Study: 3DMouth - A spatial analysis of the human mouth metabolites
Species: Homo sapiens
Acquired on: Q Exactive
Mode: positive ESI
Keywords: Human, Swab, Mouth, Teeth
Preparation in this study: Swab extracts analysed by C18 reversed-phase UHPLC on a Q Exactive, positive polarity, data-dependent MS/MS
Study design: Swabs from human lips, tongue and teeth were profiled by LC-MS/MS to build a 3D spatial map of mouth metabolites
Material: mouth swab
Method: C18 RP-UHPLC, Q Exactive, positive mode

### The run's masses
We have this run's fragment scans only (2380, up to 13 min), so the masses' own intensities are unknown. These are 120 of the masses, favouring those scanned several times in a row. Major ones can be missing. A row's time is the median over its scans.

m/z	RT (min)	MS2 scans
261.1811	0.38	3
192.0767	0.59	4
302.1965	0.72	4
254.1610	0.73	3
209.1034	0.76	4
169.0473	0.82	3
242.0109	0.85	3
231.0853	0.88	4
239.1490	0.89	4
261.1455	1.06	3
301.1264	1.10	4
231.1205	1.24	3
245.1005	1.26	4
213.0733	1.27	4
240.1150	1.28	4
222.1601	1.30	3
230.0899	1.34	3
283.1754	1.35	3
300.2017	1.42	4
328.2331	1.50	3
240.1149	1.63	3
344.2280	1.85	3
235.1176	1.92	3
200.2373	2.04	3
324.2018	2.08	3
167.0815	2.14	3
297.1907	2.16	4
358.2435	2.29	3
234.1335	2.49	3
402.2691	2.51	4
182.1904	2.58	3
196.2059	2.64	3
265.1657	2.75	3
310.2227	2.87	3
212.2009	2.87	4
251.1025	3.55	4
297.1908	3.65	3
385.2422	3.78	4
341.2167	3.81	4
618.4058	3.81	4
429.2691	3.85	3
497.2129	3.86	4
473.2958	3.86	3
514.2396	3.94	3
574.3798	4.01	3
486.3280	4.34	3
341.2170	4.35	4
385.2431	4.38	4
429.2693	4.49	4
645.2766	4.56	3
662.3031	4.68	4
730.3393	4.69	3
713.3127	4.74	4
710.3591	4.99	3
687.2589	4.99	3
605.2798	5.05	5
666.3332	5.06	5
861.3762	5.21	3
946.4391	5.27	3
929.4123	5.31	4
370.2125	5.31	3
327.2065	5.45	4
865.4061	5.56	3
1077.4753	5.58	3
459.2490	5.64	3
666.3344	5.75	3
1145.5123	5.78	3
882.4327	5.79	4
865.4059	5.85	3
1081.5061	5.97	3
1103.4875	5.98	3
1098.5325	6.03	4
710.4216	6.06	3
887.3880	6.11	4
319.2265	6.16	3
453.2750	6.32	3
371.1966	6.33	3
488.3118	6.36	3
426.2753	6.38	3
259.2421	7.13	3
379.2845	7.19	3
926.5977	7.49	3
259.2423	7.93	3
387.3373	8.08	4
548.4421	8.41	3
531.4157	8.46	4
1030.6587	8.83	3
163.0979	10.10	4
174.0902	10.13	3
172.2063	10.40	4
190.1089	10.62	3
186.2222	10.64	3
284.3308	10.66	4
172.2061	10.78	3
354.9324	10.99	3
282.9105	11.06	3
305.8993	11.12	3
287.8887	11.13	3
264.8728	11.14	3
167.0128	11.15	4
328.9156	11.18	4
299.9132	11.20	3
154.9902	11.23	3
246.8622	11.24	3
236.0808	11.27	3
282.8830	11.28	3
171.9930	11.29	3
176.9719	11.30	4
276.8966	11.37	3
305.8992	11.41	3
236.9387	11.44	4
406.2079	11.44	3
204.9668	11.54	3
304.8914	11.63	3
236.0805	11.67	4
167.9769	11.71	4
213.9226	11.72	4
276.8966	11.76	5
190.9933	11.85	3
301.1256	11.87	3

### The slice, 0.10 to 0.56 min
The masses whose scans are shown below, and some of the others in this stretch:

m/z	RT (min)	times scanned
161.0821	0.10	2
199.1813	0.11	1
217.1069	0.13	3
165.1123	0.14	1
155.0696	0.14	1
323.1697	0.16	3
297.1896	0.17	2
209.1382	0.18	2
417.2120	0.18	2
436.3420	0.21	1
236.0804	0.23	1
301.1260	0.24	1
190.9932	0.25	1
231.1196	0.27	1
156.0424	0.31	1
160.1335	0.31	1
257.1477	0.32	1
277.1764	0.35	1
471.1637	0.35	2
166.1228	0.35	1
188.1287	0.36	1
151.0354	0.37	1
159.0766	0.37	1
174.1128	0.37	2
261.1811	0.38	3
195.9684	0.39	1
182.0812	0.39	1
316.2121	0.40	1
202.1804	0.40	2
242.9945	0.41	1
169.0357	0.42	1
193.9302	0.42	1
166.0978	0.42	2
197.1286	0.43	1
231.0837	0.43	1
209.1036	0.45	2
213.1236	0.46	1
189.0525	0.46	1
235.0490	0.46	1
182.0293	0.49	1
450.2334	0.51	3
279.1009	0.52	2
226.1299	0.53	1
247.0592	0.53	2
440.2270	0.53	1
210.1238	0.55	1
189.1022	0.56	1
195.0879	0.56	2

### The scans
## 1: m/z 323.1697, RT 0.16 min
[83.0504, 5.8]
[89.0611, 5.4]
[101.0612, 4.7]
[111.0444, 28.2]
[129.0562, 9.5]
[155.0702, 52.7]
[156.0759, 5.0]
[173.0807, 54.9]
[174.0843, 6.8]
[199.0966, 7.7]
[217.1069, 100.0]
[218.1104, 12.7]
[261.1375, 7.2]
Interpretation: Ion formula C14H27O8+; adduct and structure open.
Peaks:
217.1069: C10H17O5+
173.0807: C8H13O4+
129.0562: C6H9O3+
111.0444: C6H7O2+
101.0612: C5H9O2+
89.0611: C4H9O2+
83.0504: C5H7O+

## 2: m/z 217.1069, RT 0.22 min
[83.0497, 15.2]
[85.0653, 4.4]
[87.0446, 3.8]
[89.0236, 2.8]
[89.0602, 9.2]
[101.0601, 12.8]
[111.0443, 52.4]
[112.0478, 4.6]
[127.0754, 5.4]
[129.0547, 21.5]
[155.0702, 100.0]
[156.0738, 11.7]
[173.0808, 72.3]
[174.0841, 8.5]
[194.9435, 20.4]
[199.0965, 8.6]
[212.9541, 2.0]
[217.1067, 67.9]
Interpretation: Ion formula C10H17O5+; adduct and structure open.
Peaks:
217.1067: C10H17O5+ (precursor)
199.0965: C10H15O4+ loss of H2O
173.0808: C8H13O4+ loss of C2H4O
129.0547: C6H9O3+ loss of C4H8O2
127.0754: C7H11O2+ loss of C3H6O3
111.0443: C6H7O2+
101.0601: C5H9O2+
89.0602: C4H9O2+
85.0653: C5H9O+
83.0497: C5H7O+

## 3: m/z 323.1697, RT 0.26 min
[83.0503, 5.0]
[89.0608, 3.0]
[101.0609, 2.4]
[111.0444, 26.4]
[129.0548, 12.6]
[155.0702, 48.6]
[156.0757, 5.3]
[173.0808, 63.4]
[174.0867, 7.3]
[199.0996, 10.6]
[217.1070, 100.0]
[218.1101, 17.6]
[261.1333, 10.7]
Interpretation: Ion formula C14H27O8+; adduct and structure open. Class: Fatty Acyls.
Peaks:
261.1333: C12H21O6+ loss of C2H6O2
217.1070: C10H17O5+
173.0808: C8H13O4+
129.0548: C6H9O3+
111.0444: C6H7O2+
83.0503: C5H7O+

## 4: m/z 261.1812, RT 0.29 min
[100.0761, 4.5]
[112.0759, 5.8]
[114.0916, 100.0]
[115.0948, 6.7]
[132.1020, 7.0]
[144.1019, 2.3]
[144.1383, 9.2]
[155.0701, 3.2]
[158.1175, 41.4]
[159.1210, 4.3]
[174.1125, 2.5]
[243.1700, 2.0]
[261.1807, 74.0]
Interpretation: Ion C12H25N2O4+, likely [M+H]+ of C12H24N2O4; structure open.
Peaks:
261.1807: C12H25N2O4+ (precursor)
158.1175: C8H16NO2+
144.1383: C8H18NO+
132.1020: C6H14NO2+
114.0916: C6H12NO+
112.0759: C6H10NO+
100.0761: C5H10NO+
Candidates for C12H24N2O4 [M+H]+, with the chance of each:
[O-][N+]1(CCOCCN2CCOCC2)CCOCC1 (in silico), p=0.12
none of these, p=0.88

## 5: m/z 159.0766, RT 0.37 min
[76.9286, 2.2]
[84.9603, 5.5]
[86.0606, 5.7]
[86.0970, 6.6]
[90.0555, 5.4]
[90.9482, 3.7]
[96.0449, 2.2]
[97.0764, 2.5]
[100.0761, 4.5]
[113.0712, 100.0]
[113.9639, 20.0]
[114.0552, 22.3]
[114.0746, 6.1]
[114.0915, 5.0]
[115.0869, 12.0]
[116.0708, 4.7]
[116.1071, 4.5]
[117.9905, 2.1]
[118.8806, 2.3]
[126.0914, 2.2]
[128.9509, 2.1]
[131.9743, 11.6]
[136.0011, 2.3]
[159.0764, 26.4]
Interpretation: Ion C6H11N2O3+, likely [M+H]+ of C6H10N2O3; structure open. Class: Carboxylic acids and derivatives.
Peaks:
159.0764: C6H11N2O3+ (precursor)
116.0708: C5H10NO2+ loss of HNCO
115.0869: C5H11N2O+ loss of CO2
114.0552: C5H8NO2+ loss of CH3NO
113.0712: C5H9N2O+ loss of CH2O2
100.0761: C5H10NO+ loss of CHNO2
90.0555: C3H8NO2+ loss of C3H3NO
86.0606: C4H8NO+ loss of C2H3NO2

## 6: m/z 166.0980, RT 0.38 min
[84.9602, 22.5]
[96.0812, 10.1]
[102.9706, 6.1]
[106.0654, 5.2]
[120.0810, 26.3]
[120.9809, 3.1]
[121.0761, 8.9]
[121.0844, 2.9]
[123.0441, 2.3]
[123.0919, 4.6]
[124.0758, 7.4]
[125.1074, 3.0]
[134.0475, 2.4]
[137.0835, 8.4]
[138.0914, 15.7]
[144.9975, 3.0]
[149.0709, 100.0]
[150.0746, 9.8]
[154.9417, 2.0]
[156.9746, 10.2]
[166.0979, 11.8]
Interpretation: Ion C8H12N3O+, likely [M+H]+ of C8H11N3O; structure open.
Peaks:
166.0979: C8H12N3O+ (precursor)
149.0709: C8H9N2O+ loss of NH3
124.0758: C7H10NO+ loss of CH2N2
123.0919: C7H11N2+ loss of HNCO
121.0761: C7H9N2+ loss of CH3NO
106.0654: C7H8N+ loss of CH4N2O
96.0812: C6H10N+ loss of C2H2N2O
Candidates for C8H11N3O [M+H]+, with the chance of each:
(3-amino-4-methylphenyl)urea, Cc1ccc(NC(N)=O)cc1N, p=0.17
(5-amino-2-methylphenyl)urea, Cc1ccc(N)cc1NC(N)=O, p=0.03
none of these, p=0.80

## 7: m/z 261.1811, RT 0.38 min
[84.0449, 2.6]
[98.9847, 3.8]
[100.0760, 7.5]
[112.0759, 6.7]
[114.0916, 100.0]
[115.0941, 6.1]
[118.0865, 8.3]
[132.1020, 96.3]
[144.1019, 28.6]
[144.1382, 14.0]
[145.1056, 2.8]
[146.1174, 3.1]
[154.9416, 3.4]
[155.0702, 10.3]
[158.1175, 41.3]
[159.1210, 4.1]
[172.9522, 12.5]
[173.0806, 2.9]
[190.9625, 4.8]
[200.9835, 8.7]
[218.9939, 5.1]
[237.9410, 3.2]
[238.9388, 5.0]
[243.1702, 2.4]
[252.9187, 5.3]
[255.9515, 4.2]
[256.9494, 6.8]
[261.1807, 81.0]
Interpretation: Best ion formula, uncertain: C12H25N2O4+.
Peaks:
261.1807: C12H25N2O4+ (precursor)
158.1175: C8H16NO2+
144.1382: C8H18NO+
144.1019: C7H14NO2+
132.1020: C6H14NO2+
118.0865: C5H12NO2+
114.0916: C6H12NO+
112.0759: C6H10NO+
100.0760: C5H10NO+

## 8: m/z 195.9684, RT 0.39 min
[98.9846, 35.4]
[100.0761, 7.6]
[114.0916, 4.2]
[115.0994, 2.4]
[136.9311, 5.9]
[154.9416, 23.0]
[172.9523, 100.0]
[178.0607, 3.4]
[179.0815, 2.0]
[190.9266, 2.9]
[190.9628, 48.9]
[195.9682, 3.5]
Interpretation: Likely inorganic or metal-containing ion.

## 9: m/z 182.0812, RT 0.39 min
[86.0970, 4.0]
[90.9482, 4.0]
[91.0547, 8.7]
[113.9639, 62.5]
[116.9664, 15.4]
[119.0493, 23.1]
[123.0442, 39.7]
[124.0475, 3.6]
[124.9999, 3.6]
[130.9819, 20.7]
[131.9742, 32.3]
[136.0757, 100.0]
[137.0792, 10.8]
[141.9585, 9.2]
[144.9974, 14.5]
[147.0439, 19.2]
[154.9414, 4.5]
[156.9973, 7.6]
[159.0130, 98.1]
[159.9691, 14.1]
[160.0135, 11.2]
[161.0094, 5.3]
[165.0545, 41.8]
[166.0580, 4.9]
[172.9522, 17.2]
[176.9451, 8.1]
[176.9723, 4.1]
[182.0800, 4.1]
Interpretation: [M+H]+ of C9H11NO3; best candidate, uncertain: Tyrosine, NC(Cc1ccc(O)cc1)C(=O)O. Much of the strong signal is not assigned to this ion.

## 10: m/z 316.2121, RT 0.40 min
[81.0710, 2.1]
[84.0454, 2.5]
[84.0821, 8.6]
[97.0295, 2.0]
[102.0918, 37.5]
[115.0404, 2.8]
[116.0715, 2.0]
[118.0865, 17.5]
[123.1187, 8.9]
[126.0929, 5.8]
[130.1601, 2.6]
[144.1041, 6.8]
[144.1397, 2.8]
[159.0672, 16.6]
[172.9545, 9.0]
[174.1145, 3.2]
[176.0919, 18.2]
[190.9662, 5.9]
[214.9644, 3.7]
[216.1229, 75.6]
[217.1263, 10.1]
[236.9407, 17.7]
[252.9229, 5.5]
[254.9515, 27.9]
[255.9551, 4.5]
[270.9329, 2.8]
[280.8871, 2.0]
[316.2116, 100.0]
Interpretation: Ion C16H30NO5+, likely [M+H]+ of C16H29NO5; structure open.
Peaks:
316.2116: C16H30NO5+ (precursor)
216.1229: C10H18NO4+
176.0919: C7H14NO4+
174.1145: C8H16NO3+
159.0672: C7H11O4+
126.0929: C7H12NO+
123.1187: C9H15+
118.0865: C5H12NO2+
102.0918: C5H12NO+
84.0821: C5H10N+
Candidates for C16H29NO5 [M+H]+, with the chance of each:
COC(=O)CCC(=O)OCCN1C(C)(C)CC(O)CC1(C)C, p=0.38
C=C(CC(=O)OC)OOCCN1C(C)(C)CC(O)CC1(C)C, p=0.23
none of these, p=0.39

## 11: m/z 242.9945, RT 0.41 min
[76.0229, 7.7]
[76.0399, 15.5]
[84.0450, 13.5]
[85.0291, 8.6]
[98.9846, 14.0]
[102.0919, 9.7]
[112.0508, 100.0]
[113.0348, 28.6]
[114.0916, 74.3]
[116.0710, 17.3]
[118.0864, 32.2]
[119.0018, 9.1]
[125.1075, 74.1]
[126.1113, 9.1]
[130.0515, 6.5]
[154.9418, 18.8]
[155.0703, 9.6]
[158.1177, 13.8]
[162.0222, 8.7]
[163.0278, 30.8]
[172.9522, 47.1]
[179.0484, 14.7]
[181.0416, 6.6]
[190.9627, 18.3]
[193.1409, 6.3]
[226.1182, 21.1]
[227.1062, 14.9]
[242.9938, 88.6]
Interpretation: Neutral losses: HPO3 to 163.0278. Small ions: 85.0291 C4H5O2+, 76.0399 C2H6NO2+.

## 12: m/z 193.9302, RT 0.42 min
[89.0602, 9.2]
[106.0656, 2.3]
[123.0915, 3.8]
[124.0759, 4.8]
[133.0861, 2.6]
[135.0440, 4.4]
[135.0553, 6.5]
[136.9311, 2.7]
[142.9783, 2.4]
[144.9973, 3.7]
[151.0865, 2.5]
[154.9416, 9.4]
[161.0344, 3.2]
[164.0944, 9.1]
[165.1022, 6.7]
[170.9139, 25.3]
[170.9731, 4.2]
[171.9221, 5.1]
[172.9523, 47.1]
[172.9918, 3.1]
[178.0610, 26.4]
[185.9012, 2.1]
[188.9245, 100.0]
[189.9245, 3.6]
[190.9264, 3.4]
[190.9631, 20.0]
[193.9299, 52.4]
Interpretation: Probably not a sample metabolite as such: iron adduct ion, FeC3H5NO3Cl+.

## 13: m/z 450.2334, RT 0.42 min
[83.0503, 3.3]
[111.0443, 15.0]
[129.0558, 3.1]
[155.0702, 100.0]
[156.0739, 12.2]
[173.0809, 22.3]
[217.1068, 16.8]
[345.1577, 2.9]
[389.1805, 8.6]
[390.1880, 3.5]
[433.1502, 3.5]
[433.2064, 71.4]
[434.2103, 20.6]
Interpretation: Likely 1,4,7,14,17,20-hexaoxacyclohexacosane-8,13,21,26-tetrone, O=C1CCCCC(=O)OCCOCCOC(=O)CCCCC(=O)OCCOCCO1 (C20H32O10, [M+NH4]+). Class: Carboxylic acids and derivatives.
Peaks:
433.2064: C20H33O10+ loss of NH3
389.1805: C18H29O9+ loss of C2H7NO
217.1068: C10H17O5+
173.0809: C8H13O4+
111.0443: C6H7O2+
Candidates for C20H32O10 [M+NH4]+, with the chance of each:
1,4,7,14,17,20-hexaoxacyclohexacosane-8,13,21,26-tetrone, O=C1CCCCC(=O)OCCOCCOC(=O)CCCCC(=O)OCCOCCO1, p=0.74
none of these, p=0.26

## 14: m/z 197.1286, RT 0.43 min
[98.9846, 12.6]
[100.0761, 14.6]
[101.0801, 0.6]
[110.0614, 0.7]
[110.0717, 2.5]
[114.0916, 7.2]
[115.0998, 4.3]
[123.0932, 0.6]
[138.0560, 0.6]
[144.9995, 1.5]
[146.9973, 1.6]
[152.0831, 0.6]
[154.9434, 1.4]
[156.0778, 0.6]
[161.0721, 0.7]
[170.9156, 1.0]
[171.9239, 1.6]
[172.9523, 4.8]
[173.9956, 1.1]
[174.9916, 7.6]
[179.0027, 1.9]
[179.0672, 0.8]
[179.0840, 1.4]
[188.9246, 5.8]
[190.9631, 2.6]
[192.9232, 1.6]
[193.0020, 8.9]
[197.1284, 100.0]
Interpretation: Best ion formula, uncertain: C10H17N2O2+.

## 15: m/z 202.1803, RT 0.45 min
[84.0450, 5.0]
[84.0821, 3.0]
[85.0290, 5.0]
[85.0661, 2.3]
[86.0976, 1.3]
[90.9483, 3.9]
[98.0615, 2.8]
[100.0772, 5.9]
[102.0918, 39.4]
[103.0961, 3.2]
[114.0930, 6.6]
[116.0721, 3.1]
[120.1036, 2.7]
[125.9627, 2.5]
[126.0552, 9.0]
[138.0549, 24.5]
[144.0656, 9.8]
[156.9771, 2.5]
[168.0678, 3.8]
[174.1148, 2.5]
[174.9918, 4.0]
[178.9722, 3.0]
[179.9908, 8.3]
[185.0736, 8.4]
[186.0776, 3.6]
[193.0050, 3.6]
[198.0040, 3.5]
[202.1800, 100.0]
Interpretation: Best ion formula, uncertain: C11H24NO2+.

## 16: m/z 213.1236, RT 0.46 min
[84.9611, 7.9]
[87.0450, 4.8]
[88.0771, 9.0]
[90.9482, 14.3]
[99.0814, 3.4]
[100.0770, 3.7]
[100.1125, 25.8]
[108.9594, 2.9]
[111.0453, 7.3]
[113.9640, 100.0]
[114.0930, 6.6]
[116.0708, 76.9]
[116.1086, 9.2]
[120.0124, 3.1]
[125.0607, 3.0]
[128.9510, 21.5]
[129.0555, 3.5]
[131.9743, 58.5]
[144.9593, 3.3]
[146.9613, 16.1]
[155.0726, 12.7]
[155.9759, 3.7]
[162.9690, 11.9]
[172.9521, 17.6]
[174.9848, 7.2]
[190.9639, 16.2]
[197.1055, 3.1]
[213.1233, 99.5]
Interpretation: Ion formula C10H17N2O3+; adduct and structure open. Much of the strong signal is not assigned to this ion.

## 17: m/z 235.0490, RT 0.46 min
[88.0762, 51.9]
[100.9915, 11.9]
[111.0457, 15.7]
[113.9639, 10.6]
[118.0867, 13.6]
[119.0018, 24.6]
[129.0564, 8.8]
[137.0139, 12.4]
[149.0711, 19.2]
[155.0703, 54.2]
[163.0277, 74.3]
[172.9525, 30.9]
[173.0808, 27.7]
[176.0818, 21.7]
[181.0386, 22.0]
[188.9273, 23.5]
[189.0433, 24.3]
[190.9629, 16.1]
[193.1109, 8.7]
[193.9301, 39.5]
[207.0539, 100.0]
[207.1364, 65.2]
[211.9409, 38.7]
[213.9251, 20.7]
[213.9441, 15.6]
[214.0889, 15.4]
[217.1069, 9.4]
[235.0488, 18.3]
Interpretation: Likely metal adduct ion. A better scan would help confirm this.

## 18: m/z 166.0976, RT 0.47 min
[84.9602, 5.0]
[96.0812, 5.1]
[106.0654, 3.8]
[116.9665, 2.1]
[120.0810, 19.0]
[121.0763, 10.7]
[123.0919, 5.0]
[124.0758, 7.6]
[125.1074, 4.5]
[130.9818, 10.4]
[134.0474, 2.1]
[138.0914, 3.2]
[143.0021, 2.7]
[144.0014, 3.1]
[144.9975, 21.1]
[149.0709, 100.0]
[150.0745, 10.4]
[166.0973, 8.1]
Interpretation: Ion C8H12N3O+, likely [M+H]+ of C8H11N3O; structure open.
Peaks:
166.0973: C8H12N3O+ (precursor)
149.0709: C8H9N2O+ loss of NH3
124.0758: C7H10NO+ loss of CH2N2
123.0919: C7H11N2+ loss of HNCO
121.0763: C7H9N2+ loss of CH3NO
96.0812: C6H10N+ loss of C2H2N2O
Candidates for C8H11N3O [M+H]+, with the chance of each:
(3-amino-4-methylphenyl)urea, Cc1ccc(NC(N)=O)cc1N, p=0.25
(5-amino-2-methylphenyl)urea, Cc1ccc(N)cc1NC(N)=O, p=0.11
(3-amino-2-methylphenyl)urea, Cc1c(N)cccc1NC(N)=O, p=0.03
none of these, p=0.61

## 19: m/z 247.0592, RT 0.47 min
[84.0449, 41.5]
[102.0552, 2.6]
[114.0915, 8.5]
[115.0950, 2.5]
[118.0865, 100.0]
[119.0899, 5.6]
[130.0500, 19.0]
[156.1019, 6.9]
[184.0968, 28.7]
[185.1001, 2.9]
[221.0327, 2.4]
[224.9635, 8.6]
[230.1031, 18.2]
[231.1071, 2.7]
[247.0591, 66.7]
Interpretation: Best ion formula, uncertain: C9H12KN4O2+. This ion alone may not settle the call.

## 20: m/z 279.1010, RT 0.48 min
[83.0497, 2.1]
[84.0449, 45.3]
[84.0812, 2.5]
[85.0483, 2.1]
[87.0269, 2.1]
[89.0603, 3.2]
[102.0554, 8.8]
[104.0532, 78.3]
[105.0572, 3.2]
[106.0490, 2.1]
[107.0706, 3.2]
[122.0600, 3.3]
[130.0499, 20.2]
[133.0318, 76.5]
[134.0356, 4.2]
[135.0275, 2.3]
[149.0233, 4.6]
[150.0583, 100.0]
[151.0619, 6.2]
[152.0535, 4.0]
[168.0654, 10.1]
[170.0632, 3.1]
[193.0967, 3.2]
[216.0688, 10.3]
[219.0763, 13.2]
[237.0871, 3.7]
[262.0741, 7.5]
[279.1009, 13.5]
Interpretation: Neutral formula C10H18N2O5S ([M+H]+); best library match gamma-Glutamylmethionine, SMILES CSCCC(NC(=O)CCC(N)C(=O)O)C(=O)O.
Peaks:
279.1009: C10H19N2O5S+ (precursor)
262.0741: C10H16NO5S+ loss of NH3
216.0688: C9H14NO3S+ loss of CH5NO2
170.0632: C8H12NOS+
168.0654: C8H10NO3+
150.0583: C5H12NO2S+ from *NC(CCSC)C(=O)O
133.0318: C5H9O2S+ from *C(CCSC)C(=O)O
130.0499: C5H8NO3+ from *C(=O)CCC(N)C(=O)O
122.0600: C7H8NO+
104.0532: C4H10NS+
102.0554: C4H8NO2+ from *CCC(N)C(=O)O
87.0269: C4H7S+
84.0449: C4H6NO+

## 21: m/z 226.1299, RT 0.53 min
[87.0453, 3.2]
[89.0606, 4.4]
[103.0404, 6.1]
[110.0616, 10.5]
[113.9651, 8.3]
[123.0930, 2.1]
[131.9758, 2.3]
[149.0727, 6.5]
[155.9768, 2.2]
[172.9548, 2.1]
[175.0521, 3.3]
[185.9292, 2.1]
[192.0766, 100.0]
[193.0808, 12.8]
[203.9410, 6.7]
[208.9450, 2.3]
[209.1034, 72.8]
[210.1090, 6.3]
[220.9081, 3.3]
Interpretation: Best ion formula, uncertain: C9H16N5O2+. Much of the strong signal is not assigned to this ion.

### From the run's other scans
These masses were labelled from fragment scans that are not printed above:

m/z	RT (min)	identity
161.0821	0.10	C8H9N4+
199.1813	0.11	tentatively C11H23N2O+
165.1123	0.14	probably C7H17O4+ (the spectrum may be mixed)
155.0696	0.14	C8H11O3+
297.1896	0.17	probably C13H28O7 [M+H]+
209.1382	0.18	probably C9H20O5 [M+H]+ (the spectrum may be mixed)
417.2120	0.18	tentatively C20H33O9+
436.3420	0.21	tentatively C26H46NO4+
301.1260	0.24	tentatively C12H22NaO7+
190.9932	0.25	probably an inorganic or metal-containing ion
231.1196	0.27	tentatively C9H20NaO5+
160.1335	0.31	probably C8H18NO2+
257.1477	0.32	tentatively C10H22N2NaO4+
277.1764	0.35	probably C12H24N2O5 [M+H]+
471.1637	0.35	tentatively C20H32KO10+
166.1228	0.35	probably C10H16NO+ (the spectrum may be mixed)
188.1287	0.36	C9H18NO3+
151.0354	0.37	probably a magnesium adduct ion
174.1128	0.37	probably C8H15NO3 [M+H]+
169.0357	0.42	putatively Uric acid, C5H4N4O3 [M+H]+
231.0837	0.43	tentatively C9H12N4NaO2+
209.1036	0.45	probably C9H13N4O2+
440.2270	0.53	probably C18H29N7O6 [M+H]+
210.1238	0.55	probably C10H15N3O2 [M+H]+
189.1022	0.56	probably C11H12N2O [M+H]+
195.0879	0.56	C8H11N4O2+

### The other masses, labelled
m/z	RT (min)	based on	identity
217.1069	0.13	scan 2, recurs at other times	C10H17O5+ (perhaps background, or a peak's tail)
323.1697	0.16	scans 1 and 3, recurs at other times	C14H27O8+ (perhaps background, or a peak's tail)
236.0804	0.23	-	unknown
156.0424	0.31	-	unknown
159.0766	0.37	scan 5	probably C6H10N2O3 [M+H]+
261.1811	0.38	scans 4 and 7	probably C12H24N2O4 [M+H]+
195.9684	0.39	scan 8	probably an inorganic or metal-containing ion
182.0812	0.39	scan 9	tentatively Tyrosine, C9H11NO3 [M+H]+ (the spectrum may be mixed)
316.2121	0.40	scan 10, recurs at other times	probably C16H29NO5 [M+H]+ (perhaps background, or a peak's tail)
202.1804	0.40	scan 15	tentatively C11H24NO2+
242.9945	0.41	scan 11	unknown
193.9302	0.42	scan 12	probably an iron adduct ion
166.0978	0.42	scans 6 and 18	probably C8H11N3O [M+H]+
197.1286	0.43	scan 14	tentatively C10H17N2O2+
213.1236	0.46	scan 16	probably C10H17N2O3+ (the spectrum may be mixed)
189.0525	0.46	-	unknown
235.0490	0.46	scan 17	probably a metal adduct ion
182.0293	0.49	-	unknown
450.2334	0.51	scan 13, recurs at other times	likely 1,4,7,14,17,20-hexaoxacyclohexacosane-8,13,21,26-tetrone, C20H32O10 [M+NH4]+, usually a lab contaminant (perhaps background, or a peak's tail)
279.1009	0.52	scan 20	putatively gamma-Glutamylmethionine, C10H18N2O5S [M+H]+
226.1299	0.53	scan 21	tentatively C9H16N5O2+ (the spectrum may be mixed)
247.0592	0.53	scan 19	tentatively C9H12KN4O2+